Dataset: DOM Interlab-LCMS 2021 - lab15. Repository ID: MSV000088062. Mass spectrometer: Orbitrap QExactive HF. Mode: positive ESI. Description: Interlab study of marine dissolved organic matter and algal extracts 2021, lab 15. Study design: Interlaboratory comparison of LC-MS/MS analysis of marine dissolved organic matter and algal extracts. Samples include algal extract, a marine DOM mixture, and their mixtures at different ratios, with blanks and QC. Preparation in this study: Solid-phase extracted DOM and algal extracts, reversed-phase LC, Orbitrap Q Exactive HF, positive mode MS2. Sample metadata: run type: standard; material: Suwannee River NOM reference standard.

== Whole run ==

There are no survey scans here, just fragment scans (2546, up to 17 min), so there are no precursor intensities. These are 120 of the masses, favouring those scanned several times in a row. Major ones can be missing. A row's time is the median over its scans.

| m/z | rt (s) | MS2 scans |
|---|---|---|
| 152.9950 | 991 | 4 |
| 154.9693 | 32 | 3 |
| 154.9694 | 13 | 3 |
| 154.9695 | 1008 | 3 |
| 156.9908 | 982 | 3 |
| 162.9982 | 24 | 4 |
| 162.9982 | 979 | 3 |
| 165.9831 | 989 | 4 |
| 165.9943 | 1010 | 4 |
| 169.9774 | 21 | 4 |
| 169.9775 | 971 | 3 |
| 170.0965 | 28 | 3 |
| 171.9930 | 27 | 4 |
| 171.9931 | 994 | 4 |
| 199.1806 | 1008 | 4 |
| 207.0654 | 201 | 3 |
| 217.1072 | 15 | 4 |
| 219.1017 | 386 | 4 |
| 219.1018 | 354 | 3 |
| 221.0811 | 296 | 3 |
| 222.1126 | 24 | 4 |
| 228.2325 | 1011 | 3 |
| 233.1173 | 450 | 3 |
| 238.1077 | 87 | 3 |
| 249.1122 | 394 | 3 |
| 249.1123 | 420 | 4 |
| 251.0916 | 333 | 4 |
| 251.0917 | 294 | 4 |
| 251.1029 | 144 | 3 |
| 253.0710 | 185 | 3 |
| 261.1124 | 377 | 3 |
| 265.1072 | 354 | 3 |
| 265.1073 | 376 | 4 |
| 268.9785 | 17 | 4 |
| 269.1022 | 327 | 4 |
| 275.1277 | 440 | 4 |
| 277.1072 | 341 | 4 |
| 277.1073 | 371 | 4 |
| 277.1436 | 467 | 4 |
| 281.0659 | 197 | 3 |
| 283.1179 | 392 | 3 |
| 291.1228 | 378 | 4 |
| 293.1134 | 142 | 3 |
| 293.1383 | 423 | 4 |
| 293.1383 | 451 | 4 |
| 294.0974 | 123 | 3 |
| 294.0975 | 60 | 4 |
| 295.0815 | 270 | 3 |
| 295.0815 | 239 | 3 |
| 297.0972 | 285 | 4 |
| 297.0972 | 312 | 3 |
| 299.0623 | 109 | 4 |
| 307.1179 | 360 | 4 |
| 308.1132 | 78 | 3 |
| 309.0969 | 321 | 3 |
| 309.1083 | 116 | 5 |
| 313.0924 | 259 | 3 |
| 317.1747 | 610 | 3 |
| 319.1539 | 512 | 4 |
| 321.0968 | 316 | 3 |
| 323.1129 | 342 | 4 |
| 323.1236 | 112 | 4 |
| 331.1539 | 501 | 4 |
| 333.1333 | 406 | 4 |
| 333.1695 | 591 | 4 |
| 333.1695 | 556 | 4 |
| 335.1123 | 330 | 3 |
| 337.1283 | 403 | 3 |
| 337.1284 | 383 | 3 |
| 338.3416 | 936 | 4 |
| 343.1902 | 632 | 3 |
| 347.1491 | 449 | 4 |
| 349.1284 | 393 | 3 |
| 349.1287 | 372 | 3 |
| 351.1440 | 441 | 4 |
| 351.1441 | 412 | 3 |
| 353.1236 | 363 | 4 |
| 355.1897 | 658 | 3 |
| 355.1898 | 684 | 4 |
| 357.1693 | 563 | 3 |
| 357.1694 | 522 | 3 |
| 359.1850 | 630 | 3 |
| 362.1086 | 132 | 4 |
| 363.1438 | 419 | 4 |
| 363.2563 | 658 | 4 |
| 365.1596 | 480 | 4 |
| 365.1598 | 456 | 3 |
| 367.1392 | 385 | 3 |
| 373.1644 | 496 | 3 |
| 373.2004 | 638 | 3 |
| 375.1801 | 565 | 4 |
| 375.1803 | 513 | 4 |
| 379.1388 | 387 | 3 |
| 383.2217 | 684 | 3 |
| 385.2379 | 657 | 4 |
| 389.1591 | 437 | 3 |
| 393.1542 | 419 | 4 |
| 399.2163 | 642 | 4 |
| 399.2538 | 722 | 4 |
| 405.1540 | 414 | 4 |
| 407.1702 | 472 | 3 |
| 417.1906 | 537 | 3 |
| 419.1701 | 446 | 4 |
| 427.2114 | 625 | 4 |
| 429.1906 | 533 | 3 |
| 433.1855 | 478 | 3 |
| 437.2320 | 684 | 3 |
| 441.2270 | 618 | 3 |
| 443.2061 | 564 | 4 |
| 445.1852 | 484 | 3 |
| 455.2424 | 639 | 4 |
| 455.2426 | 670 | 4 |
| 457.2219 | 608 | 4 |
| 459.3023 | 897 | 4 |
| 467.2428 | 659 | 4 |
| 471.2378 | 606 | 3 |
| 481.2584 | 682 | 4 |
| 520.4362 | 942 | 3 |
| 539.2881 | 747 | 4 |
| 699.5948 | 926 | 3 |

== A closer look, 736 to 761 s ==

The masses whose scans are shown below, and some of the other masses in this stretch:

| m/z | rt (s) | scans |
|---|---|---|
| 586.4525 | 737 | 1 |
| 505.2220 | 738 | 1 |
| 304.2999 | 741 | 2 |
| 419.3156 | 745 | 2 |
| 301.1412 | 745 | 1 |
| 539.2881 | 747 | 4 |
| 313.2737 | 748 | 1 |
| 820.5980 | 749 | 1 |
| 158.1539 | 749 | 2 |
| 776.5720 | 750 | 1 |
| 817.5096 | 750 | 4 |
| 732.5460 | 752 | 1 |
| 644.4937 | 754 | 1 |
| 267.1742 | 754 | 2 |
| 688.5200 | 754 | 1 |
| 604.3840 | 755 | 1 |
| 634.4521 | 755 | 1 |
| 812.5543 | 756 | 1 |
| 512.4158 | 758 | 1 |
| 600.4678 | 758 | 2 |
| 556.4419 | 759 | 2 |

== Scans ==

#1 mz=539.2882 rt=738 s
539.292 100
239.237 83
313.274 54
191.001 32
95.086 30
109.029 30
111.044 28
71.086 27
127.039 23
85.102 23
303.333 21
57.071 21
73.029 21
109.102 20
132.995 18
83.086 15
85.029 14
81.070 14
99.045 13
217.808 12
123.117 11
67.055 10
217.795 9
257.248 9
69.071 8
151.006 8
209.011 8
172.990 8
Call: Ion formula probably C25H47O10S+.
Fragment ions: m/z 57.071 C4H9+; m/z 67.055 C5H7+; m/z 69.071 C5H9+; m/z 71.086 C5H11+; m/z 73.029 C3H5O2+; m/z 81.070 C6H9+; m/z 83.086 C6H11+; m/z 85.029 C4H5O2+; m/z 85.102 C6H13+; m/z 95.086 C7H11+; m/z 99.045 C5H7O2+; m/z 109.029 C6H5O2+; m/z 109.102 C8H13+; m/z 111.044 C6H7O2+; m/z 123.117 C9H15+; m/z 127.039 C6H7O3+; m/z 132.995 C4H5O3S+; m/z 151.006 C4H7O4S+; m/z 172.990 C6H5O4S+; m/z 209.011 C6H9O6S+; m/z 257.248 C16H33O2+; m/z 313.274 C19H37O3+; m/z 539.292 precursor

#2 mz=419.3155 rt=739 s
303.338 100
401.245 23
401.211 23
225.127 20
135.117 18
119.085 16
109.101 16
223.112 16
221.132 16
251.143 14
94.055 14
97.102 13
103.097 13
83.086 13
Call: Ion formula probably C26H43O4+.

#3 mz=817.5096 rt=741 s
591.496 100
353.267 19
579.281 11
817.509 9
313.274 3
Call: A weak lead: SQDG 32:0, C41H78O12S, [M+Na]+.
Fragment ions: m/z 353.267 C19H38NaO4+; m/z 817.509 precursor

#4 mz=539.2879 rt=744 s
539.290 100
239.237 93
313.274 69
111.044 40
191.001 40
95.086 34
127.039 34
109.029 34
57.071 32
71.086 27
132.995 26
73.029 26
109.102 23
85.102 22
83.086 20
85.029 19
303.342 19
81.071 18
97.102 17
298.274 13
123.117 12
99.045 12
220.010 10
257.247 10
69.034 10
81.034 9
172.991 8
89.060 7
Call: Small ions: 127.039 C6H7O3+, 123.117 C9H15+, 111.044 C6H7O2+, 109.102 C8H13+, 109.029 C6H5O2+, 99.045 C5H7O2+, 97.102 C7H13+, 95.086 C7H11+, 89.060 C4H9O2+, 85.102 C6H13+, 85.029 C4H5O2+, 83.086 C6H11+, 81.071 C6H9+, 81.034 C5H5O+, 73.029 C3H5O2+, 71.086 C5H11+, 69.034 C4H5O+, 57.071 C4H9+.

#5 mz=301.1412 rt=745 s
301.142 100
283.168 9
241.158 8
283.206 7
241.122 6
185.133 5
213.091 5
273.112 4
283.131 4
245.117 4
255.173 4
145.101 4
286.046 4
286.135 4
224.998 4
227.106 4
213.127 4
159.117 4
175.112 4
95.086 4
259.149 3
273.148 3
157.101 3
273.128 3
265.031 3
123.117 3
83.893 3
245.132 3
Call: Ion formula probably C16H22NaO4+.

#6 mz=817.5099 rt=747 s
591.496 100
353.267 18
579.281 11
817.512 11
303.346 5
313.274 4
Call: A weak lead: SQDG 32:0, C41H78O12S, [M+Na]+.
Fragment ions: m/z 353.267 C19H38NaO4+; m/z 579.281 C25H48NaO11S+; m/z 817.512 precursor

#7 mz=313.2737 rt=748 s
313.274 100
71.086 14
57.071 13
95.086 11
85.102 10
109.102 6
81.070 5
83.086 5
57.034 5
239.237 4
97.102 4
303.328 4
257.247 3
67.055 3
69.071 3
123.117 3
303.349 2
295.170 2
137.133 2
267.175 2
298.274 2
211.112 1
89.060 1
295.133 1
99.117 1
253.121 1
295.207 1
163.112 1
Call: Composition C19H37O3+; not identified further. Class: Glycerolipids.
Fragment ions: m/z 57.034 C3H5O+; m/z 57.071 C4H9+; m/z 67.055 C5H7+; m/z 69.071 C5H9+; m/z 71.086 C5H11+; m/z 81.070 C6H9+; m/z 83.086 C6H11+; m/z 85.102 C6H13+; m/z 95.086 C7H11+; m/z 97.102 C7H13+; m/z 99.117 C7H15+; m/z 109.102 C8H13+; m/z 123.117 C9H15+; m/z 137.133 C10H17+; m/z 163.112 C11H15O+; m/z 313.274 precursor

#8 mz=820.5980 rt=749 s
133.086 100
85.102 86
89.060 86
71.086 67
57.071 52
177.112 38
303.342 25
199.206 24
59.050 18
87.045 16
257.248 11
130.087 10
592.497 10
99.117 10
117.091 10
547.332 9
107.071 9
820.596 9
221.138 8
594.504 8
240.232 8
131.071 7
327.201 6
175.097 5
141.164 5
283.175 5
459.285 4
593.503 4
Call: C40H86NO15+; most likely C40H82O15 as [M+NH4]+. No structure assigned.
Fragment ions: m/z 57.071 C4H9+; m/z 59.050 C3H7O+; m/z 71.086 C5H11+; m/z 85.102 C6H13+; m/z 87.045 C4H7O2+; m/z 89.060 C4H9O2+; m/z 99.117 C7H15+; m/z 107.071 C4H11O3+; m/z 117.091 C6H13O2+; m/z 131.071 C6H11O3+; m/z 133.086 C6H13O3+; m/z 141.164 C10H21+; m/z 175.097 C8H15O4+; m/z 177.112 C8H17O4+; m/z 199.206 C13H27O+; m/z 221.138 C10H21O5+; m/z 240.232 C15H30NO+; m/z 257.248 C16H33O2+; m/z 820.596 precursor

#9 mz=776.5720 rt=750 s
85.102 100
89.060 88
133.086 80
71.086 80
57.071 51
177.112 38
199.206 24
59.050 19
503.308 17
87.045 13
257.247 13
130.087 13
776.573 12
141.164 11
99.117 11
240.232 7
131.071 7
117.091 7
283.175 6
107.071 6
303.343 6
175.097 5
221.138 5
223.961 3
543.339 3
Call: C38H82NO14+; most likely C38H78O14 as [M+NH4]+. No structure assigned.
Chance of each structure for C38H78O14 [M+NH4]+: 0.47 CCCCCCCCCCCCOCCOCCOCCOCCOCCOCCOCCOCCOCCOCCOCCOCCOCCO; 0.53 other
Fragment ions: m/z 57.071 C4H9+; m/z 59.050 C3H7O+; m/z 71.086 C5H11+; m/z 85.102 C6H13+; m/z 87.045 C4H7O2+; m/z 89.060 C4H9O2+; m/z 99.117 C7H15+; m/z 107.071 C4H11O3+; m/z 117.091 C6H13O2+; m/z 131.071 C6H11O3+; m/z 133.086 C6H13O3+; m/z 141.164 C10H21+; m/z 175.097 C8H15O4+; m/z 177.112 C8H17O4+; m/z 199.206 C13H27O+; m/z 240.232 C15H30NO+; m/z 503.308 C22H47O12+; m/z 776.573 precursor

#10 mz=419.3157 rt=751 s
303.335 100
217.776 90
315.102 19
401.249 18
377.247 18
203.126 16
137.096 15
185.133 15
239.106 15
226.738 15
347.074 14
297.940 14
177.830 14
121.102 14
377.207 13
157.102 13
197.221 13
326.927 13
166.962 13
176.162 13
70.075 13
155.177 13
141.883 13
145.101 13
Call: Ion formula probably C26H43O4+.

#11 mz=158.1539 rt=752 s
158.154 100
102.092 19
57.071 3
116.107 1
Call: C9H20NO+; most likely C9H19NO as [M+H]+. No structure assigned.
Fragment ions: m/z 57.071 C4H9+; m/z 102.092 C5H12NO+ loss of C4H8; m/z 116.107 C6H14NO+ loss of C3H6; m/z 158.154 precursor

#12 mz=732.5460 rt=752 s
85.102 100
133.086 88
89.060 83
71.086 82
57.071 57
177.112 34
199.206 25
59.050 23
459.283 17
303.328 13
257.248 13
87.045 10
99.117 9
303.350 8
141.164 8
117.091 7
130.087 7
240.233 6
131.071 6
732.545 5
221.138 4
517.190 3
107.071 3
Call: Tentatively CCCCCCCCCCCCOCCOCCOCCOCCOCCOCCOCCOCCOCCOCCOCCOCCO or a related isomer (C36H74O13, [M+NH4]+). Class: Organooxygen compounds.
Fragment ions: m/z 57.071 C4H9+; m/z 59.050 C3H7O+; m/z 71.086 C5H11+; m/z 85.102 C6H13+; m/z 87.045 C4H7O2+; m/z 89.060 C4H9O2+; m/z 99.117 C7H15+; m/z 117.091 C6H13O2+; m/z 131.071 C6H11O3+; m/z 133.086 C6H13O3+; m/z 141.164 C10H21+; m/z 177.112 C8H17O4+; m/z 199.206 C13H27O+; m/z 221.138 C10H21O5+; m/z 240.233 C15H30NO+; m/z 257.248 C16H33O2+; m/z 459.283 C20H43O11+; m/z 732.545 precursor

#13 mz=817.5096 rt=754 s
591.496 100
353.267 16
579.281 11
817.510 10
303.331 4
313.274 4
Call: A weak lead: SQDG 32:0, C41H78O12S, [M+Na]+.
Fragment ions: m/z 353.267 C19H38NaO4+; m/z 579.281 C25H48NaO11S+; m/z 817.510 precursor

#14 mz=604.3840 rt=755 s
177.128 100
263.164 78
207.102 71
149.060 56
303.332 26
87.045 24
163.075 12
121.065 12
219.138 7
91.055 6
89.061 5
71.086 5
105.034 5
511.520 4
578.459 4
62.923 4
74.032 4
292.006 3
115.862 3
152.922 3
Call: Likely Cc1cc(CCC(=O)OCCOCCOCCOC(=O)CCc2cc(C)c(O)c(C(C)(C)C)c2)cc(C(C)(C)C)c1O (C34H50O8, [M+NH4]+). Class: Benzene and substituted derivatives.
Chance of each structure for C34H50O8 [M+NH4]+: 0.81 Cc1cc(CCC(=O)OCCOCCOCCOC(=O)CCc2cc(C)c(O)c(C(C)(C)C)c2)cc(C(C)(C)C)c1O; 0.19 other
Fragment ions: m/z 71.086 C5H11+; m/z 87.045 C4H7O2+; m/z 91.055 C7H7+ benzyl/tropylium; m/z 105.034 C7H5O+; m/z 121.065 C8H9O+; m/z 149.060 C9H9O2+; m/z 163.075 C10H11O2+; m/z 177.128 C12H17O+; m/z 207.102 C12H15O3+; m/z 219.138 C14H19O2+; m/z 263.164 C16H23O3+

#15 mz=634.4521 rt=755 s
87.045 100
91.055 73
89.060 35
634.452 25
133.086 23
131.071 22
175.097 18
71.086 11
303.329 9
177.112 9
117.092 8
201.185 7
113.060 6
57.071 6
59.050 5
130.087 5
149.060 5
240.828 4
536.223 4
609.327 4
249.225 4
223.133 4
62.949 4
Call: Likely CCCCCCCCOCCOCCOCCOCCOCCOCCOCCOCCOCCOCc1ccccc1 (C33H60O10, [M+NH4]+).
Chance of each structure for C33H60O10 [M+NH4]+: 0.74 CCCCCCCCOCCOCCOCCOCCOCCOCCOCCOCCOCCOCc1ccccc1; 0.04 Nonoxynol-9, CCCCCCCCCc1ccc(OCCOCCOCCOCCOCCOCCOCCOCCOCCO)cc1; 0.22 other
Fragment ions: m/z 57.071 C4H9+; m/z 59.050 C3H7O+; m/z 71.086 C5H11+; m/z 87.045 C4H7O2+; m/z 89.060 C4H9O2+; m/z 91.055 C7H7+ benzyl/tropylium; m/z 113.060 C6H9O2+; m/z 117.092 C6H13O2+; m/z 131.071 C6H11O3+; m/z 133.086 C6H13O3+; m/z 149.060 C9H9O2+; m/z 175.097 C8H15O4+; m/z 177.112 C8H17O4+; m/z 201.185 C12H25O2+; m/z 634.452 precursor

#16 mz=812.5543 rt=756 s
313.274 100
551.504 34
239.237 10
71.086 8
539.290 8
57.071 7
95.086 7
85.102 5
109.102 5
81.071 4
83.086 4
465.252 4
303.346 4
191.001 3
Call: The fragments point to sulfoquinovosyldiacylglycerol: SQDG 16:0_16:0, C41H78O12S, [M+NH4]+. The spectrum gives chain length, not branching or attachment site.
Fragment ions: m/z 57.071 C4H9+; m/z 71.086 C5H11+; m/z 81.071 C6H9+; m/z 83.086 C6H11+; m/z 85.102 C6H13+; m/z 95.086 C7H11+; m/z 109.102 C8H13+; m/z 239.237 C16H31O+; m/z 313.274 C19H37O3+; m/z 539.290 C25H47O10S+; m/z 551.504 C35H67O4+

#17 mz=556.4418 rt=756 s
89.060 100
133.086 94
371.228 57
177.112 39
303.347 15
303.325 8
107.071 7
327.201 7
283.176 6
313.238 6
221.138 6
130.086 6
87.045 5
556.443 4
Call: [M+NH4]+ of C28H58O9; probably Octaethylene glycol monododecyl ether, CCCCCCCCCCCCOCCOCCOCCOCCOCCOCCOCCOCCO or a near isomer. Class: Organooxygen compounds.
Fragment ions: m/z 87.045 C4H7O2+; m/z 89.060 C4H9O2+; m/z 107.071 C4H11O3+; m/z 133.086 C6H13O3+; m/z 177.112 C8H17O4+; m/z 283.176 C12H27O7+; m/z 371.228 C16H35O9+; m/z 556.443 precursor

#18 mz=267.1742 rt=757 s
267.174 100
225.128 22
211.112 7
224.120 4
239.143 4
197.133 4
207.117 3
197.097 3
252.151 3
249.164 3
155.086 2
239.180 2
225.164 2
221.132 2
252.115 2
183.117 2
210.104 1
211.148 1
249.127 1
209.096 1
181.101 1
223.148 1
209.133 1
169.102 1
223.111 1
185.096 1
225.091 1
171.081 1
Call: Composition C19H23O+; not identified further.
Fragment ions: m/z 155.086 C12H11+; m/z 169.102 C13H13+ loss of C6H10O; m/z 171.081 C12H11O+ loss of C7H12; m/z 181.101 C14H13+ loss of C5H10O; m/z 183.117 C14H15+ loss of C5H8O; m/z 185.096 C13H13O+ loss of C6H10; m/z 197.097 C14H13O+ loss of C5H10; m/z 197.133 C15H17+ loss of C4H6O; m/z 207.117 C16H15+ loss of C3H8O; m/z 209.096 C15H13O+ loss of C4H10; m/z 209.133 C16H17+ loss of C3H6O; m/z 211.112 C15H15O+ loss of C4H8; m/z 211.148 C16H19+ loss of C3H4O; m/z 221.132 C17H17+ loss of C2H6O; m/z 224.120 C16H16O+•; m/z 225.128 C16H17O+ loss of C3H6; m/z 225.164 C17H21+ loss of C2H2O; m/z 239.143 C17H19O+ loss of C2H4; m/z 239.180 C18H23+ loss of CO; m/z 249.164 C19H21+ loss of H2O; m/z 267.174 precursor

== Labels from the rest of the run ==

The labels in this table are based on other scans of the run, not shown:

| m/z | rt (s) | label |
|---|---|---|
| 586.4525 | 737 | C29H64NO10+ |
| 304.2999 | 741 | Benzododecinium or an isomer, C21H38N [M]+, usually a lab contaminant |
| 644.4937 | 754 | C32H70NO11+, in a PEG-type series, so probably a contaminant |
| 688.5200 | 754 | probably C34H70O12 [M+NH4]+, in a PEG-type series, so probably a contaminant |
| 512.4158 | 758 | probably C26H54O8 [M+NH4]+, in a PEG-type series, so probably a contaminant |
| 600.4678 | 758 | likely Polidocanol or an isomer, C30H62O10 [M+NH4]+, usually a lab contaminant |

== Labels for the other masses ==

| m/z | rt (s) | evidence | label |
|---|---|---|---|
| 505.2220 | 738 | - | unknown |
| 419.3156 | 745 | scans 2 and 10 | tentatively C26H43O4+ |
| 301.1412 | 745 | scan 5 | tentatively C16H22NaO4+ |
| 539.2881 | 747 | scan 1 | tentatively C25H47O10S+ |
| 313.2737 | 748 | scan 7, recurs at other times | C19H37O3+ (perhaps background, or a peak's tail) |
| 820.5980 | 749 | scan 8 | probably C40H82O15 [M+NH4]+, in a PEG-type series, so probably a contaminant |
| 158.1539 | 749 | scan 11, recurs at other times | probably C9H19NO [M+H]+ (perhaps background, or a peak's tail) |
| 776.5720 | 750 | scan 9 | probably C38H78O14 [M+NH4]+, in a PEG-type series, so probably a contaminant |
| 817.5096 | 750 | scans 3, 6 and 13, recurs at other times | tentatively SQDG 32:0, C41H78O12S [M+Na]+ (perhaps background, or a peak's tail) |
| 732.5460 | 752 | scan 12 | tentatively CCCCCCCCCCCCOCCOCCOCCOCCOCCOCCOCCOCCOCCOCCOCCOCCO or an isomer, C36H74O13 [M+NH4]+, usually a lab contaminant |
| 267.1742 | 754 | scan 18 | C19H23O+ |
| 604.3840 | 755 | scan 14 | likely Cc1cc(CCC(=O)OCCOCCOCCOC(=O)CCc2cc(C)c(O)c(C(C)(C)C)c2)cc(C(C)(C)C)c1O, C34H50O8 [M+NH4]+, usually a lab contaminant |
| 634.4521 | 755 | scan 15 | likely CCCCCCCCOCCOCCOCCOCCOCCOCCOCCOCCOCCOCc1ccccc1, C33H60O10 [M+NH4]+, usually a lab contaminant |
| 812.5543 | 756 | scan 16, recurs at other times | SQDG 16:0_16:0, C41H78O12S [M+NH4]+ (perhaps background, or a peak's tail) |
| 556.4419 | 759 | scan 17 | likely Octaethylene glycol monododecyl ether or an isomer, C28H58O9 [M+NH4]+, usually a lab contaminant |